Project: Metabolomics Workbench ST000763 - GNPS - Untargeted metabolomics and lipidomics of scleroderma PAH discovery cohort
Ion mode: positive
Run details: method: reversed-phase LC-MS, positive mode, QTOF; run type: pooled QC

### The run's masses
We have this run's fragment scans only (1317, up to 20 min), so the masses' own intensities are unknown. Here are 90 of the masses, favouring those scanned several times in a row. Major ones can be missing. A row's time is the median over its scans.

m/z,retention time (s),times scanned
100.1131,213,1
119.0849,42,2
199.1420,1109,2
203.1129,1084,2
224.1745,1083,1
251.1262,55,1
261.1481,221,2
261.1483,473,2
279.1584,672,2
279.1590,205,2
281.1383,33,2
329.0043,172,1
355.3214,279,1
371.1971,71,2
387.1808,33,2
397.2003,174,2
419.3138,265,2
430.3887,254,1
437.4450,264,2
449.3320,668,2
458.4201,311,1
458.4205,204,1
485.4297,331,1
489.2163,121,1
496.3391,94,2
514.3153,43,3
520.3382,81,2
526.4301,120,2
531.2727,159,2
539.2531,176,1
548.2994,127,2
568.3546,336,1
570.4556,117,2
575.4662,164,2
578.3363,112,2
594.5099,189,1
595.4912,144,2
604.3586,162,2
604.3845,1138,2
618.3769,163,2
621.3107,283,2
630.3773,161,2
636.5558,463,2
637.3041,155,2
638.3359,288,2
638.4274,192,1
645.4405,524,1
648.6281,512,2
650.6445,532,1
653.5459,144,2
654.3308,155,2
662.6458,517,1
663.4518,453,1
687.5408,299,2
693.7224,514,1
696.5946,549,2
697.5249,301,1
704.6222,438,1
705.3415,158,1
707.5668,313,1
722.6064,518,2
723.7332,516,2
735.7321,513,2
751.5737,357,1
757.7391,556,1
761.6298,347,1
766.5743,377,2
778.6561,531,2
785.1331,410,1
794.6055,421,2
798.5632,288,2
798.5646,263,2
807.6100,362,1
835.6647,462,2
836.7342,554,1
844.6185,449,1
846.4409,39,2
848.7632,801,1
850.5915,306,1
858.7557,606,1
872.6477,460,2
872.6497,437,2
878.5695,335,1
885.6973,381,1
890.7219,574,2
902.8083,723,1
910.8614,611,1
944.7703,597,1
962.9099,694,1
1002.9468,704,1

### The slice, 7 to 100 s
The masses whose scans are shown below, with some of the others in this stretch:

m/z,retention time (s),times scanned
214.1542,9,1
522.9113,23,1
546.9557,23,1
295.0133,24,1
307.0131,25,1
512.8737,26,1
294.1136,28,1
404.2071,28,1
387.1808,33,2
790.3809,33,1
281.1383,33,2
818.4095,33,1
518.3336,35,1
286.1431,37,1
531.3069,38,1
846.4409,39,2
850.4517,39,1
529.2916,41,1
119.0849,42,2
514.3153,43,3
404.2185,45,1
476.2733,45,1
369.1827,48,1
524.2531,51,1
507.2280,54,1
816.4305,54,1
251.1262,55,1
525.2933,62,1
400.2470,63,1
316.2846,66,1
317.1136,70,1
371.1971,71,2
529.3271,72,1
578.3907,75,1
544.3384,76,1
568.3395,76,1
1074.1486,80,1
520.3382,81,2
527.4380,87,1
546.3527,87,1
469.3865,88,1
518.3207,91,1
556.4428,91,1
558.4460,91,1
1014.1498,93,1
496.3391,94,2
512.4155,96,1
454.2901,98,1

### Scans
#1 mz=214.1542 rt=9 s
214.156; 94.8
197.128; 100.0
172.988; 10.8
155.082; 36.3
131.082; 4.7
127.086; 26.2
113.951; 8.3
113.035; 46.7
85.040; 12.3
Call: Tentative composition C10H20N3O2+. Confidence 0.74.
Fragment ions: 85.040 C3H5N2O+; 113.035 C4H5N2O2+; 127.086 C6H11N2O+; 131.082 C5H11N2O2+; 155.082 C7H11N2O2+; 197.128 C10H17N2O2+; 214.156 C10H20N3O2+ (precursor)

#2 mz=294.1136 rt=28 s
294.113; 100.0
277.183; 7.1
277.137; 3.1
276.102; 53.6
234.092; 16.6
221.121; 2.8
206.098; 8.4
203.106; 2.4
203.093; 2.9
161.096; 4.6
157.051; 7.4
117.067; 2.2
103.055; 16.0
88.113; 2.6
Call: C18H15NO3, [M+H]+: oxaprozin or an isomer (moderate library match). c1ccccc1-c1nc(CCC(=O)O)oc1-c1ccccc1. Compound class: Azoles.
Fragment ions: 103.055 C8H7+; 206.098 C15H12N+; 234.092 C16H12NO+; 276.102 C18H14NO2+; 294.113 C18H16NO3+ (precursor)

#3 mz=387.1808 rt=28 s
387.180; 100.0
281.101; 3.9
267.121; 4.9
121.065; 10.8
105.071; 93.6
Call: Likely formula C22H26O6 ([M+H]+, ion C22H27O6+). Confidence 0.91.
Ranked candidates for C22H26O6 [M+H]+: Cc1ccc(C2OC3COC(c4ccc(C)cc4)OC3C(C(O)CO)O2)cc1 0.51; Cc1ccc(C2OCC(C3OC(c4ccc(C)cc4)OC3C(O)CO)O2)cc1 0.05; Cc1ccc(C2OCC(C(O)C(O)C3COC(c4ccc(C)cc4)O3)O2)cc1 0.04; other 0.40
Fragment ions: 105.071 C8H9+; 121.065 C8H9O+; 281.101 C14H17O6+; 387.180 C22H27O6+ (precursor)

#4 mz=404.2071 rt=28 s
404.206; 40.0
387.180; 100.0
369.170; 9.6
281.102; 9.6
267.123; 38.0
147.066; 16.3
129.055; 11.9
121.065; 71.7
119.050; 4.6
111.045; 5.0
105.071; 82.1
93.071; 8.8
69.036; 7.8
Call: Elutes with scan 3, and the two masses fit one molecule, C22H26O6, as [M+H]+ there and [M+NH4]+ here. So this ion is probably C22H30NO6+.
Ranked candidates for C22H26O6 [M+NH4]+: Cc1ccc(C2OC3COC(c4ccc(C)cc4)OC3C(C(O)CO)O2)cc1 0.47; Cc1cccc(C2OC3COC(c4cccc(C)c4)OC3C(C(O)CO)O2)c1 0.06; Cc1ccccc1C1OC2COC(c3ccccc3C)OC2C(C(O)CO)O1 0.05; Cc1ccc(C2OCC(C3OC(c4ccc(C)cc4)OC3C(O)CO)O2)cc1 0.04; other 0.38
Fragment ions: 105.071 C8H9+; 111.045 C6H7O2+; 119.050 C8H7O+; 121.065 C8H9O+; 129.055 C6H9O3+; 147.066 C6H11O4+; 267.123 C14H19O5+; 281.102 C14H17O6+; 369.170 C22H25O5+; 387.180 C22H27O6+; 404.206 C22H30NO6+ (precursor)

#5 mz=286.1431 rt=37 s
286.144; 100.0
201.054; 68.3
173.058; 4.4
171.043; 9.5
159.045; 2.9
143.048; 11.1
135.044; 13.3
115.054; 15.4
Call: [M+H]+, C17H19NO3, O=C(C=CC=Cc1ccc2c(c1)OCO2)N1CCCCC1, Piperine [level 2]. Belongs to Alkaloids and derivatives.
Fragment ions: 115.054 C9H7+; 135.044 C8H7O2+; 159.045 C10H7O2+; 201.054 C12H9O3+ from *C(=O)C=CC=Cc1ccc2c(c1)OCO2; 286.144 C17H20NO3+ (precursor)

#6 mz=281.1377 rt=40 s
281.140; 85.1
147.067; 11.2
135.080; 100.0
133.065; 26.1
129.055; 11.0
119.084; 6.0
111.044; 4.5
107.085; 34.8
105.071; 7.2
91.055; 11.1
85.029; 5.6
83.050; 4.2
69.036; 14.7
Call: Composition C15H21O5+; not identified further. Confidence 0.99.
Fragment ions: 83.050 C5H7O+; 85.029 C4H5O2+; 91.055 C7H7+; 105.071 C8H9+; 107.085 C8H11+; 111.044 C6H7O2+; 129.055 C6H9O3+; 133.065 C9H9O+; 135.080 C9H11O+; 281.140 C15H21O5+ (precursor)

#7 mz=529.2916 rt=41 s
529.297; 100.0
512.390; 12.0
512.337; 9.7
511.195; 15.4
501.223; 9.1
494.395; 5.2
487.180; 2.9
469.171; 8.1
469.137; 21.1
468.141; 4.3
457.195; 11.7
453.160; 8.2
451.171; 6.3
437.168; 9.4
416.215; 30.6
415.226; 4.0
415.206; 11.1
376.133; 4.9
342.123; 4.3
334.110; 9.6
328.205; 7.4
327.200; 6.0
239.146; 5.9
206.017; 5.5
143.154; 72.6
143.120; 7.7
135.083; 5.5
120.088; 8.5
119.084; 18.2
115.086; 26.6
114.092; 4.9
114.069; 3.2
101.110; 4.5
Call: By mass alone: 143.154 C8H19N2+, 115.086 C5H11N2O+, 114.092 C6H12NO+.

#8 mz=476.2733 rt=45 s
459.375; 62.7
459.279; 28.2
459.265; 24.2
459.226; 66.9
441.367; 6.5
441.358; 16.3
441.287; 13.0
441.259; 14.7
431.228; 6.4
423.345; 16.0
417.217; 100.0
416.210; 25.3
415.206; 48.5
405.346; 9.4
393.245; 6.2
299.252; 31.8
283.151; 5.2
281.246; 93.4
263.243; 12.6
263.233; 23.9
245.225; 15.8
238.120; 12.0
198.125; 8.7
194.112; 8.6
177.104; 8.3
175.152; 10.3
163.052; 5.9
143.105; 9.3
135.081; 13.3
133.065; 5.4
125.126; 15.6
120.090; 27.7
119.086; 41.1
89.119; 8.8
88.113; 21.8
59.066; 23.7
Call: By mass alone: 119.086 C9H11+, 88.113 C5H14N+.

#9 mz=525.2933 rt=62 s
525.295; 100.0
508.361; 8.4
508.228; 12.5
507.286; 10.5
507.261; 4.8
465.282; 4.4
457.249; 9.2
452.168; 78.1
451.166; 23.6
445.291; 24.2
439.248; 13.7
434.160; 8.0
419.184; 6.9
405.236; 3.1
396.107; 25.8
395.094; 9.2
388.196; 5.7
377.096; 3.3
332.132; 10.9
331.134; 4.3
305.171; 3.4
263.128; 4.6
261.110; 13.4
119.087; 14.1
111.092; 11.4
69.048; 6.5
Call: Precursor loses H2O to 507.286. By mass alone: 111.092 C6H11N2+.

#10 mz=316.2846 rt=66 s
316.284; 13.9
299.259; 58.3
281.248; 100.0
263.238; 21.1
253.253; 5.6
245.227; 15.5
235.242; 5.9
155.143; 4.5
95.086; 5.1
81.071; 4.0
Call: Likely formula C18H34O3 ([M+NH4]+, ion C18H38NO3+). Confidence 0.98. Likely class: Fatty Acyls.
Ranked candidates for C18H34O3 [M+NH4]+: 10-Oxooctadecanoic acid, CCCCCCCCC(=O)CCCCCCCCC(=O)O 0.19; FA 18:1+1O, CCCCCCCCC1OC1CCCCCCCC(=O)O 0.13; 9-Oxooctadecanoic acid, CCCCCCCCCC(=O)CCCCCCCC(=O)O 0.10; 8-oxo-octadecanoic acid, CCCCCCCCCCC(=O)CCCCCCC(=O)O 0.03; 12-Oxooctadecanoic acid, CCCCCCC(=O)CCCCCCCCCCC(=O)O 0.03; other 0.52
Fragment ions: 95.086 C7H11+; 155.143 C10H19O+; 235.242 C17H31+; 245.227 C18H29+; 253.253 C17H33O+; 263.238 C18H31O+; 281.248 C18H33O2+; 299.259 C18H35O3+; 316.284 C18H38NO3+ (precursor)

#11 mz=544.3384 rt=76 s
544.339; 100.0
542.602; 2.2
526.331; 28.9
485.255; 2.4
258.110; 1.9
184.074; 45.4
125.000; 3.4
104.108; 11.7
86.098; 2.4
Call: Lipid: LPC 20:4 (C28H50NO7P, [M+H]+).
Fragment ions: 104.108 C5H14NO+; 125.000 C2H6O4P+; 184.074 C5H15NO4P+; 258.110 C8H21NO6P+; 526.331 C28H49NO6P+; 544.339 C28H51NO7P+ (precursor)

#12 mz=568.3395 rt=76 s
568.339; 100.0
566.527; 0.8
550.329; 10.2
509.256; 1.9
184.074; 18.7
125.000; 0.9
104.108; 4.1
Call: Fragments are those of a lysophosphatidylcholine. Mass fits LPC 22:6, C30H50NO7P, as [M+H]+.
Fragment ions: 104.108 C5H14NO+; 125.000 C2H6O4P+; 184.074 C5H15NO4P+; 550.329 C30H49NO6P+; 568.339 C30H51NO7P+ (precursor)

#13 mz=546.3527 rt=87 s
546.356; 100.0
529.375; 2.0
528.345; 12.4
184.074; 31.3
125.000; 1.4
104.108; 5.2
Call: Fragments are those of a lysophosphatidylcholine. Mass fits LPC 20:3, C28H52NO7P, as [M+H]+.
Fragment ions: 104.108 C5H14NO+; 125.000 C2H6O4P+; 184.074 C5H15NO4P+; 528.345 C28H51NO6P+; 546.356 C28H53NO7P+ (precursor)

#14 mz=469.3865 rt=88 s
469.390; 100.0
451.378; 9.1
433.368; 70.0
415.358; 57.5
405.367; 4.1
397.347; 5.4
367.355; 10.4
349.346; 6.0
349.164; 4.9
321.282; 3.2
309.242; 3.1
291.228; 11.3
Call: Likely formula C28H52O5 ([M+H]+, ion C28H53O5+). Confidence 0.86.
Fragment ions: 309.242 C19H33O3+; 349.346 C24H45O+; 367.355 C24H47O2+; 397.347 C28H45O+; 415.358 C28H47O2+; 433.368 C28H49O3+; 451.378 C28H51O4+; 469.390 C28H53O5+ (precursor)

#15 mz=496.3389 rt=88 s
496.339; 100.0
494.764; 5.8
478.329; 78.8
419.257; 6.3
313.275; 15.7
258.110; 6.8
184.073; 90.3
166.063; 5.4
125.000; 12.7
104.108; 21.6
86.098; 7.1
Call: LPC 16:0, C24H50NO7P, [M+H]+; lysophosphatidylcholine by its class-specific fragments.
Fragment ions: 104.108 C5H14NO+; 125.000 C2H6O4P+; 166.063 C5H13NO3P+; 184.073 C5H15NO4P+; 258.110 C8H21NO6P+; 313.275 C19H37O3+; 419.257 C21H40O6P+; 478.329 C24H49NO6P+; 496.339 C24H51NO7P+ (precursor)

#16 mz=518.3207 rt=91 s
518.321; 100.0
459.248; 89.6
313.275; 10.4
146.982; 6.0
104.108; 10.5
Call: Appears at about the same time as scan 15, and together they fit one molecule, C24H50NO7P, as [M+H]+ there and [M+Na]+ here. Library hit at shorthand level: LPC 16:0 | C24H50NO7P | [M+Na]+. (lysophosphatidylcholine).
Fragment ions: 104.108 C5H14NO+; 146.982 C2H5NaO4P+; 313.275 C19H37O3+; 459.248 C21H41NaO7P+; 518.321 C24H50NNaO7P+ (precursor)

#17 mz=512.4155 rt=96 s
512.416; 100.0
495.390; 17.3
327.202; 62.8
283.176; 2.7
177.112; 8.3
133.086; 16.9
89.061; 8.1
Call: Likely formula C26H54O8 ([M+NH4]+, ion C26H58NO8+). Confidence 0.97. Likely class: Organooxygen compounds.
Ranked candidates for C26H54O8 [M+NH4]+: Dodecylheptaglycol, CCCCCCCCCCCCOCCOCCOCCOCCOCCOCCOCCO 0.18; CCCCCCCCCCC(C)OCCOCCOCCOCCOCCOCCOCCO (in silico) 0.07; CCCCCCCC(CCCC)OCCOCCOCCOCCOCCOCCOCCO 0.06; other 0.69
Fragment ions: 133.086 C6H13O3+; 177.112 C8H17O4+; 283.176 C12H27O7+; 327.202 C14H31O8+; 495.390 C26H55O8+; 512.416 C26H58NO8+ (precursor)

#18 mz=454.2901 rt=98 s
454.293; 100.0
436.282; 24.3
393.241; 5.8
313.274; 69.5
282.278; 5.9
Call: lysophosphatidylethanolamine; LPE 16:0; C21H44NO7P; [M+H]+.
Fragment ions: 282.278 C18H36NO+; 313.274 C19H37O3+; 393.241 C19H38O6P+; 436.282 C21H43NO6P+; 454.293 C21H45NO7P+ (precursor)

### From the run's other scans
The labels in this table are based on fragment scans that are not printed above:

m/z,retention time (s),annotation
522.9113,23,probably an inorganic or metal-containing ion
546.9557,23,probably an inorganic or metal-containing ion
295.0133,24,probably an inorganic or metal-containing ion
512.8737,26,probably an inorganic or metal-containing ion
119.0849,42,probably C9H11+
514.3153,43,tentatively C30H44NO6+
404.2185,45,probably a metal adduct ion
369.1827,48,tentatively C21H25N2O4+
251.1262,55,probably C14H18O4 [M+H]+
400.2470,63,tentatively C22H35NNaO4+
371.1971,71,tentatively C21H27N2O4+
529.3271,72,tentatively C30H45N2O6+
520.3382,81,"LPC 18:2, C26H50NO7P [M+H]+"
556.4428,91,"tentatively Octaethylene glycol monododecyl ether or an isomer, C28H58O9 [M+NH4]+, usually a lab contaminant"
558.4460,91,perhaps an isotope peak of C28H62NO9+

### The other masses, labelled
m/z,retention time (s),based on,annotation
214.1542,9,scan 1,tentatively C10H20N3O2+
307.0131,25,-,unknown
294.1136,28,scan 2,"tentatively oxaprozin or an isomer, C18H15NO3 [M+H]+"
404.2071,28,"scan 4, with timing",probably [M+NH4]+ of the molecule that gives 387.1808 (C22H26O6)
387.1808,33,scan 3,probably C22H26O6 [M+H]+
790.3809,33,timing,probably [2M+NH4]+ of the molecule that gives 387.1808 (C22H26O6)
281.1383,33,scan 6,C15H21O5+
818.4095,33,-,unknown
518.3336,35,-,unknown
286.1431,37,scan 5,"putatively Piperine, C17H19NO3 [M+H]+"
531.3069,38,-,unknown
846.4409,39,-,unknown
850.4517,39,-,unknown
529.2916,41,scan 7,unknown
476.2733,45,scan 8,unknown
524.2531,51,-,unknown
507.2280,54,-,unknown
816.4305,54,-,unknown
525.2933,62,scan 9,unknown
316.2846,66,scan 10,probably C18H34O3 [M+NH4]+
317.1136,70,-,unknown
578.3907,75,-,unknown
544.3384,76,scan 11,"LPC 20:4, C28H50NO7P [M+H]+"
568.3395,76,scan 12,"LPC 22:6, C30H50NO7P [M+H]+"
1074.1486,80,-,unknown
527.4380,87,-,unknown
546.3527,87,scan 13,"LPC 20:3, C28H52NO7P [M+H]+"
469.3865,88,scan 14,probably C28H52O5 [M+H]+
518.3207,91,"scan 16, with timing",probably [M+Na]+ of the molecule that gives 496.3391 (LPC 16:0)
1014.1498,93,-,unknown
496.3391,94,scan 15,"LPC 16:0, C24H50NO7P [M+H]+"
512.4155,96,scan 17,"probably C26H54O8 [M+NH4]+, in a PEG-type series, so probably a contaminant"
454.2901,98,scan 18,"LPE 16:0, C21H44NO7P [M+H]+"

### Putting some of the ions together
- At 33 s, 3 masses probably come from one molecule, C22H26O6: 387.1808 [M+H]+, 404.2071 [M+NH4]+ and 790.3809 [2M+NH4]+.
- At 94 s, 2 masses probably come from one molecule, LPC 16:0 (C24H50NO7P): 496.3391 [M+H]+ and 518.3207 [M+Na]+.